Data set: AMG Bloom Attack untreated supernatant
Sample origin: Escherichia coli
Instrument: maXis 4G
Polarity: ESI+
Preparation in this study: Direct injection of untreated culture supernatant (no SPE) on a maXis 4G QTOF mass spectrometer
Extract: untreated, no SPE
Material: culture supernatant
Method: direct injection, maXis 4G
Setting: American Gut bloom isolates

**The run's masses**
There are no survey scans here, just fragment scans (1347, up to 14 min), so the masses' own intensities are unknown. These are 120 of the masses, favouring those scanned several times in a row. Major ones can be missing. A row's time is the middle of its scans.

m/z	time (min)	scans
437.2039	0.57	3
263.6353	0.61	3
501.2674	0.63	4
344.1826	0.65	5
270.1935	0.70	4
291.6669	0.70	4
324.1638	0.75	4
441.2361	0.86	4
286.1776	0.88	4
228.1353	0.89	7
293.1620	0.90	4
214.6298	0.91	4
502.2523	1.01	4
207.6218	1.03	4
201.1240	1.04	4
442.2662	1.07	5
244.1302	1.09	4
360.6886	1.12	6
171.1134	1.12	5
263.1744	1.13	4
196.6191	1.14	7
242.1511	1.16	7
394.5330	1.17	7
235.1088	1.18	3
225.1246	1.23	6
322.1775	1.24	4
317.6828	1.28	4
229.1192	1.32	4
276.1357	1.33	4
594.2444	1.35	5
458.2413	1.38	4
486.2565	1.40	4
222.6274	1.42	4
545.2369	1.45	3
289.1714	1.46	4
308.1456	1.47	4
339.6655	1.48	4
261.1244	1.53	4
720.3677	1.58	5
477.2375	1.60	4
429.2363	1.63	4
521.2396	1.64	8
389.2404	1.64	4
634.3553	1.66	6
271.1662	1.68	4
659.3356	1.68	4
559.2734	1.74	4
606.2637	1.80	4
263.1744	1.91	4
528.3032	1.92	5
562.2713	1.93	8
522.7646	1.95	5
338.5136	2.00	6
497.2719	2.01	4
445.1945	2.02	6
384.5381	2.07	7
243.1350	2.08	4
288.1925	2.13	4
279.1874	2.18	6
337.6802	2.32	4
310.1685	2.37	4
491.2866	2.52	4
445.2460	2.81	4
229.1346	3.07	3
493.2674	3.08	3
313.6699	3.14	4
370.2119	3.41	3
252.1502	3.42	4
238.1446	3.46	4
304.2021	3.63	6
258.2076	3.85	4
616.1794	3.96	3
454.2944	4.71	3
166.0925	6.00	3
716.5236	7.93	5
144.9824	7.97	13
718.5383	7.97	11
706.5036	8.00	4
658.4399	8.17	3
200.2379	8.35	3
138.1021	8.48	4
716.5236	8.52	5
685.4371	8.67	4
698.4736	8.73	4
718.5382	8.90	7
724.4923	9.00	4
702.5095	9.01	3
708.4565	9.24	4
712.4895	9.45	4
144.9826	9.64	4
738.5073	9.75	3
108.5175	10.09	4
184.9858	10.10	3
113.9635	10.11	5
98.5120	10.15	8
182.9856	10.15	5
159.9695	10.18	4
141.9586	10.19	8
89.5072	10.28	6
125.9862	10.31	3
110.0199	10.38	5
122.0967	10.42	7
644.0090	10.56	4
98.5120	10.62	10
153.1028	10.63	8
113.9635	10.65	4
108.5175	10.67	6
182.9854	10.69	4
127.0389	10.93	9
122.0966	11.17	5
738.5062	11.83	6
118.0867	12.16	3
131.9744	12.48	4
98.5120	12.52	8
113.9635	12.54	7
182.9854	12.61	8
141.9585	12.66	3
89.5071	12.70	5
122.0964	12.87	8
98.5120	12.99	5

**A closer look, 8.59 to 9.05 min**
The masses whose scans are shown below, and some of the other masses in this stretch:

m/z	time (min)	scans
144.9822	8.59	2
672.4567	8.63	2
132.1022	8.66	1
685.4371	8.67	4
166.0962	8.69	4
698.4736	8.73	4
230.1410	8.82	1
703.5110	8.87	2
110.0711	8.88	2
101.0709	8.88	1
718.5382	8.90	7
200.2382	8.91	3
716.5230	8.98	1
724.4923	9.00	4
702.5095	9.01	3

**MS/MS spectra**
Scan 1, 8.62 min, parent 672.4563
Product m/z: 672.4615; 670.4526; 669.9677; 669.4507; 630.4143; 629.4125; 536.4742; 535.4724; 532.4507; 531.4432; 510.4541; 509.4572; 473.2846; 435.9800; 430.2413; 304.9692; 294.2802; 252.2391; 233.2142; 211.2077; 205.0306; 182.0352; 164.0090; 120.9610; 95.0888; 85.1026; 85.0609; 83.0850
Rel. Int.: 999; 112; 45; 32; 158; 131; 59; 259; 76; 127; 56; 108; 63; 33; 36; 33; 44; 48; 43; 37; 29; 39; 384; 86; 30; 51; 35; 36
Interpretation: Likely the lipid PE 29:0 (C34H68NO8P, [M+Na]+). (p = 0.75).
Fragment ions:
83.0850 = C6H11+
164.0090 = C2H8NNaO4P+
233.2142 = C16H27N+•
294.2802 = C19H36NO+
532.4507 = C30H63NO4P+
629.4125 = C32H63NaO8P+ (C2H5N lost)
630.4143 = C31H62NNaO8P+ (C3H6 lost)
672.4615 = C34H68NNaO8P+ (precursor)

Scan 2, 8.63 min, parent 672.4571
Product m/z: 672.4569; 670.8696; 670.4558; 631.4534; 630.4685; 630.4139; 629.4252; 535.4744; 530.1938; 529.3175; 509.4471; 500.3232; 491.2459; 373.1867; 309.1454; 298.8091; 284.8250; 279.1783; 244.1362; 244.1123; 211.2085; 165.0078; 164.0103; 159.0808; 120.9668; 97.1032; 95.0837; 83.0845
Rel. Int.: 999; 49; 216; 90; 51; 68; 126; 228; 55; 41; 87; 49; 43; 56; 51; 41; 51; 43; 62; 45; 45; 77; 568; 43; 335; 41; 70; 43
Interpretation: Likely formula C34H68NO8P ([M+Na]+, ion C34H68NNaO8P+). (p = 0.75). Class: Glycerophospholipids.
Fragment ions:
159.0808 = C11H11O+
630.4139 = C31H62NNaO8P+ (C3H6 lost)
672.4569 = C34H68NNaO8P+ (precursor)

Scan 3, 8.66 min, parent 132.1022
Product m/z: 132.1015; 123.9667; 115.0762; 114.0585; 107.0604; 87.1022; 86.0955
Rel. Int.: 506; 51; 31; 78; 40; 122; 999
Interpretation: Likely formula C6H13NO2 ([M+H]+, ion C6H14NO2+). (p = 0.99). Class: Carboxylic acids and derivatives.
Fragment ions:
86.0955 = C5H12N+ (CH2O2 lost)
132.1015 = C6H14NO2+ (precursor)
Chance of each structure for C6H13NO2 [M+H]+:
34% Leucine, CC(C)CC(N)C(=O)O
66% other

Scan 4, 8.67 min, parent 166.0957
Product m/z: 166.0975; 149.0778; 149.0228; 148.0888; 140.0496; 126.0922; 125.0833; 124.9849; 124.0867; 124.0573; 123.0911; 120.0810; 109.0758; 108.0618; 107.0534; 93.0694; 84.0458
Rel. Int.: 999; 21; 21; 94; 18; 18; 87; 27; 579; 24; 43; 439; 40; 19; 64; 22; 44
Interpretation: Likely formula C8H11N3O ([M+H]+, ion C8H12N3O+). (p = 0.84).
Fragment ions:
109.0758 = C6H9N2+ (C2H3NO lost)
123.0911 = C7H11N2+ (HNCO lost)
124.0867 = C6H10N3+ (C2H2O lost)
166.0975 = C8H12N3O+ (precursor)

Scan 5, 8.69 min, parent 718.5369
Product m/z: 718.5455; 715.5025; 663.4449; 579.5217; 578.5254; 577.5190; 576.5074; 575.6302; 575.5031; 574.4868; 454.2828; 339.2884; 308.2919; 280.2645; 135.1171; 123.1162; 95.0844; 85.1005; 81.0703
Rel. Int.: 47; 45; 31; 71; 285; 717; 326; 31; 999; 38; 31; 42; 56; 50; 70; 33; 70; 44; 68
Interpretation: phosphatidylethanolamine; PE 34:1; C39H76NO8P; [M+H]+. Only the total of carbons and double bonds is known.
Fragment ions:
81.0703 = C6H9+
85.1005 = C6H13+
135.1171 = C10H15+
280.2645 = C18H34NO+
339.2884 = C21H39O3+
575.5031 = C37H67O4+
577.5190 = C37H69O4+
578.5254 = C33H73NO4P+
718.5455 = C39H77NO8P+ (precursor)

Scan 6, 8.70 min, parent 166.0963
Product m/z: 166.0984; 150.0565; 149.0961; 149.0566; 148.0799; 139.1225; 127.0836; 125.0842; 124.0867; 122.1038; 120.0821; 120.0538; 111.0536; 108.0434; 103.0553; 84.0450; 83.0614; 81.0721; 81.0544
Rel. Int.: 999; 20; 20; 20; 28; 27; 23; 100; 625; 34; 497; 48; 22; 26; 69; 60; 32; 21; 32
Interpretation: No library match. No formula scored well. By mass alone: 124.0867 C6H10N3+, 84.0450 C4H6NO+, 83.0614 C4H7N2+.

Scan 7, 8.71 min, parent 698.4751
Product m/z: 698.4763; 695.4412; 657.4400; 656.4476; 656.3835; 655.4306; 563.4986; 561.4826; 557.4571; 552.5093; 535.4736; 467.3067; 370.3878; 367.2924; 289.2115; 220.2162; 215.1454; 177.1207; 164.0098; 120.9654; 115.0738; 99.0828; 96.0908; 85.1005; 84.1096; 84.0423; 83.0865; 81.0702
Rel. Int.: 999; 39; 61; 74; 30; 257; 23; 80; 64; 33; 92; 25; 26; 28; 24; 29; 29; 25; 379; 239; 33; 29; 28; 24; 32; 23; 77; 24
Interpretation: Likely the lipid PE 31:1 (C36H70NO8P, [M+Na]+). (p = 0.88).
Fragment ions:
81.0702 = C6H9+
83.0865 = C6H11+
84.0423 = C2H7NNaO+
85.1005 = C6H13+
561.4826 = C34H66NaO4+
563.4986 = C34H68NaO4+
655.4306 = C34H65NaO8P+ (C2H5N lost)
698.4763 = C36H70NNaO8P+ (precursor)

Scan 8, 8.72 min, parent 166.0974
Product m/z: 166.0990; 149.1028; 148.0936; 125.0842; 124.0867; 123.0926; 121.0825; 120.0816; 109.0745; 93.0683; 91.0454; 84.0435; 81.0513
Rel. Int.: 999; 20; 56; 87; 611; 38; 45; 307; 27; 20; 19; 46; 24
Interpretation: Likely formula C8H11N3O ([M+H]+, ion C8H12N3O+). This scan alone may not settle the call. (p = 0.91).
Fragment ions:
84.0435 = C4H6NO+ (C4H6N2 lost)
123.0926 = C7H11N2+ (HNCO lost)
124.0867 = C6H10N3+ (C2H2O lost)
166.0990 = C8H12N3O+ (precursor)
Chance of each structure for C8H11N3O [M+H]+:
7% N-(2,5-dimethylpyrimidin-4-yl)acetamide, CC(=O)Nc1nc(C)ncc1C (in silico)
3% N-(4,6-dimethylpyrimidin-2-yl)acetamide, CC(=O)Nc1nc(C)cc(C)n1
90% other

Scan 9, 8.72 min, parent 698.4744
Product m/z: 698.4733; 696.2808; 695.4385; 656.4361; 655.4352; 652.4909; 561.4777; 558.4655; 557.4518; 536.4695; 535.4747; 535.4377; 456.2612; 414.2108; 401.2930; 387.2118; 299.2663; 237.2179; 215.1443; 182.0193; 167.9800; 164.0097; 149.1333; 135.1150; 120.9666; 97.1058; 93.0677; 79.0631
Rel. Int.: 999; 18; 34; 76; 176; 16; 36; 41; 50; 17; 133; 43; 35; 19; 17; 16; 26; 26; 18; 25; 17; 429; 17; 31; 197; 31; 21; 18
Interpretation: Lipid PE 31:1 (C36H70NO8P, [M+Na]+); chains and positions are not fixed. (p = 0.91).
Fragment ions:
182.0193 = C2H10NNaO5P+
215.1443 = C15H19O+
237.2179 = C14H30NaO+
535.4747 = C34H63O4+
557.4518 = C34H62NaO4+
655.4352 = C34H65NaO8P+ (C2H5N lost)
698.4733 = C36H70NNaO8P+ (precursor)

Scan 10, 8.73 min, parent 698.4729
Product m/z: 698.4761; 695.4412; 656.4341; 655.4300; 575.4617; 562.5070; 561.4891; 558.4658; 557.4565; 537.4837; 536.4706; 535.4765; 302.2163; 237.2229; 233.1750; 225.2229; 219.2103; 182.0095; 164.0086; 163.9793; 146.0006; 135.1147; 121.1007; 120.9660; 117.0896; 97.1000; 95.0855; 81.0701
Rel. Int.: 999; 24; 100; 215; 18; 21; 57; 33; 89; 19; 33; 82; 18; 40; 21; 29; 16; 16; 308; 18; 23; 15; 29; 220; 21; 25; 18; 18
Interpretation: Lipid PE 31:1 (C36H70NO8P, [M+Na]+); chains and positions are not fixed. This scan alone may not settle the call. (p = 0.92).
Fragment ions:
81.0701 = C6H9+
95.0855 = C7H11+
121.1007 = C9H13+
146.0006 = C4H5NO3P+
164.0086 = C2H8NNaO4P+
182.0095 = C7H4NO5+
219.2103 = C16H27+
225.2229 = C15H29O+
233.1750 = C12H25O4+
237.2229 = C16H29O+
557.4565 = C34H62NaO4+
575.4617 = C34H64NaO5+
655.4300 = C34H65NaO8P+ (C2H5N lost)
698.4761 = C36H70NNaO8P+ (precursor)

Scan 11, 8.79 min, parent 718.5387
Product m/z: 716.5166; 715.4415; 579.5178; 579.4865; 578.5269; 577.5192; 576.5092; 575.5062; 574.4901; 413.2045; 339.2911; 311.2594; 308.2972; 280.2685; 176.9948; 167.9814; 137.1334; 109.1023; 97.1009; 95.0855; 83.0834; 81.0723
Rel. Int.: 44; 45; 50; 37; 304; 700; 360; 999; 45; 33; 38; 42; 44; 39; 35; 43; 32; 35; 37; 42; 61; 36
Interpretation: Level 3: PE 34:1 | C39H76NO8P | [M+H]+. Only the total of carbons and double bonds is known.
Fragment ions:
95.0855 = C7H11+
311.2594 = C19H35O3+
575.5062 = C37H67O4+
577.5192 = C37H69O4+
578.5269 = C33H73NO4P+

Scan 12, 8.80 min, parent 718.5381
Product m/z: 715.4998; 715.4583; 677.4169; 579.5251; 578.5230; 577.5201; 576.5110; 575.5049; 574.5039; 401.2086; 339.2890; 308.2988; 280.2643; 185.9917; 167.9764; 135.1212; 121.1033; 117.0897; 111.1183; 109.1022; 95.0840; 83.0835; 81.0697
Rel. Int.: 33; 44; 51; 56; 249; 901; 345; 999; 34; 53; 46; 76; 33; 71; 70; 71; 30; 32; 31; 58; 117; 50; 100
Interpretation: Fragments are those of a phosphatidylethanolamine. Mass fits PE 34:1, C39H76NO8P, as [M+H]+.
Fragment ions:
81.0697 = C6H9+
109.1022 = C8H13+
339.2890 = C21H39O3+
575.5049 = C37H67O4+
577.5201 = C37H69O4+

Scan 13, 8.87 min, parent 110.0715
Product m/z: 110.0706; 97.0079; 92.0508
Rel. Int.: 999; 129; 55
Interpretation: The ion is C5H8N3+. This scan alone may not settle the call.

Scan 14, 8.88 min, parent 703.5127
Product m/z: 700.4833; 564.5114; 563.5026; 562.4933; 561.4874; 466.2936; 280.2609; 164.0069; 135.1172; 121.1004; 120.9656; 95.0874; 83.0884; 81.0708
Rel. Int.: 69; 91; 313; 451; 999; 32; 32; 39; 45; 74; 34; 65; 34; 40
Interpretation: Tentative composition C38H73NO8P+.

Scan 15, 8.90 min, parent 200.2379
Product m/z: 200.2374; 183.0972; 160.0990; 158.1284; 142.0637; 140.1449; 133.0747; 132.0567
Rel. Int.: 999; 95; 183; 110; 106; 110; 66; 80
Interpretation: Tentative composition C13H30N+.

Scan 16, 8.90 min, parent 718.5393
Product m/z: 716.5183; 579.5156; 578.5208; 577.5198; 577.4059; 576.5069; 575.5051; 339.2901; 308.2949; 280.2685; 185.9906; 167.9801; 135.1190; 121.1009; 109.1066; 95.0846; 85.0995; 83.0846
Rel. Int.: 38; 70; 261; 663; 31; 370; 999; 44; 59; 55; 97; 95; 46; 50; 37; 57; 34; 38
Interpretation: Lipid: PE 34:1 (C39H76NO8P, [M+H]+).
Fragment ions:
95.0846 = C7H11+
121.1009 = C9H13+
308.2949 = C20H38NO+
339.2901 = C21H39O3+
575.5051 = C37H67O4+
577.5198 = C37H69O4+

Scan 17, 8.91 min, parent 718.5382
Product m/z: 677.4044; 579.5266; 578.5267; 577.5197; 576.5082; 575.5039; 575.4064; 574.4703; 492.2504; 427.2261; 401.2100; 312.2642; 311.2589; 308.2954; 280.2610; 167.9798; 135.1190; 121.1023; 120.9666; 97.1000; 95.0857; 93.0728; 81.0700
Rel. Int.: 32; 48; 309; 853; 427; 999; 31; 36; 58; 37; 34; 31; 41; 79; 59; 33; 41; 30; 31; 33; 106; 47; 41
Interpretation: Fragments are those of a phosphatidylethanolamine. Mass fits PE 34:1, C39H76NO8P, as [M+H]+.
Fragment ions:
81.0700 = C6H9+
95.0857 = C7H11+
308.2954 = C20H38NO+
311.2589 = C19H35O3+
575.5039 = C37H67O4+
577.5197 = C37H69O4+
578.5267 = C33H73NO4P+

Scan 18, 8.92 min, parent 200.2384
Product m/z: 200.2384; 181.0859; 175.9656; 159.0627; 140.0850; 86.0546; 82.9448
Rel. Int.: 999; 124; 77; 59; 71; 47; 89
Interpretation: Tentative composition C13H30N+.

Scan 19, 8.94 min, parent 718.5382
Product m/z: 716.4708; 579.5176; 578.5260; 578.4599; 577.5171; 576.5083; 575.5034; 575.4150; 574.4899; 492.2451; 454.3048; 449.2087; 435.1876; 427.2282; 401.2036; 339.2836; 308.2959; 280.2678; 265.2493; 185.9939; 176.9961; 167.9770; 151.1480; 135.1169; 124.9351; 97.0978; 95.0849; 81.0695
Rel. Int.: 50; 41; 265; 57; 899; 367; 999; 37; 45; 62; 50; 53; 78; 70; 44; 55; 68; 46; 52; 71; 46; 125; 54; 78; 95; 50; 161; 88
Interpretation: phosphatidylethanolamine; PE 34:1; C39H76NO8P; [M+H]+.
Fragment ions:
81.0695 = C6H9+
95.0849 = C7H11+
135.1169 = C10H15+
151.1480 = C11H19+
308.2959 = C20H38NO+
575.5034 = C37H67O4+
577.5171 = C37H69O4+
578.5260 = C33H73NO4P+

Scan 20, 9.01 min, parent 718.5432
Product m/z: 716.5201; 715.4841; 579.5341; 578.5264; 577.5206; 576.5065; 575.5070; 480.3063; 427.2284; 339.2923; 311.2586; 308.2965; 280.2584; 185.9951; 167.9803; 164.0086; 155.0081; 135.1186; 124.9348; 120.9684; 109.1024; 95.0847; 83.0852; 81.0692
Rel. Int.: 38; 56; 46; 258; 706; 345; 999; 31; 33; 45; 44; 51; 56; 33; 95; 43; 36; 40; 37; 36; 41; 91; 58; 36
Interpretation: Fragments are those of a phosphatidylethanolamine. Mass fits PE 34:1, C39H76NO8P, as [M+H]+.
Fragment ions:
83.0852 = C6H11+
95.0847 = C7H11+
308.2965 = C20H38NO+
311.2586 = C19H35O3+
575.5070 = C37H67O4+
577.5206 = C37H69O4+
579.5341 = C37H71O4+

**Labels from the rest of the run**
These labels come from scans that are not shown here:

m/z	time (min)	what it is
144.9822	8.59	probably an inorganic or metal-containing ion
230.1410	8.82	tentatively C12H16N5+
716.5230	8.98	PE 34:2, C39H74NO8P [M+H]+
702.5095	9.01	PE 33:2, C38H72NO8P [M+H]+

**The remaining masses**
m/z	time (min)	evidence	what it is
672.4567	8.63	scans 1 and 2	likely PE 29:0, C34H68NO8P [M+Na]+
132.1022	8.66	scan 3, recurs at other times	probably C6H13NO2 [M+H]+ (perhaps background, or a peak's tail)
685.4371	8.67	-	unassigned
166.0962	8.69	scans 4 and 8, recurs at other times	probably C8H11N3O [M+H]+ (perhaps background, or a peak's tail)
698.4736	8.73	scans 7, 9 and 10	likely PE 31:1, C36H70NO8P [M+Na]+
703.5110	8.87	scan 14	perhaps an isotope peak of C38H73NO8P+
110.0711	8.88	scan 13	probably C5H8N3+
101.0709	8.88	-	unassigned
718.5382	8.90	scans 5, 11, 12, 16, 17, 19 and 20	PE 34:1, C39H76NO8P [M+H]+
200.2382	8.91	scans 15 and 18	tentatively C13H30N+
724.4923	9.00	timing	probably [M+Na]+ of the molecule that gives 702.5095 (PE 33:2)

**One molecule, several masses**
- At 9.01 min, 2 masses probably come from one molecule, PE 33:2 (C38H72NO8P): 702.5095 [M+H]+ and 724.4923 [M+Na]+.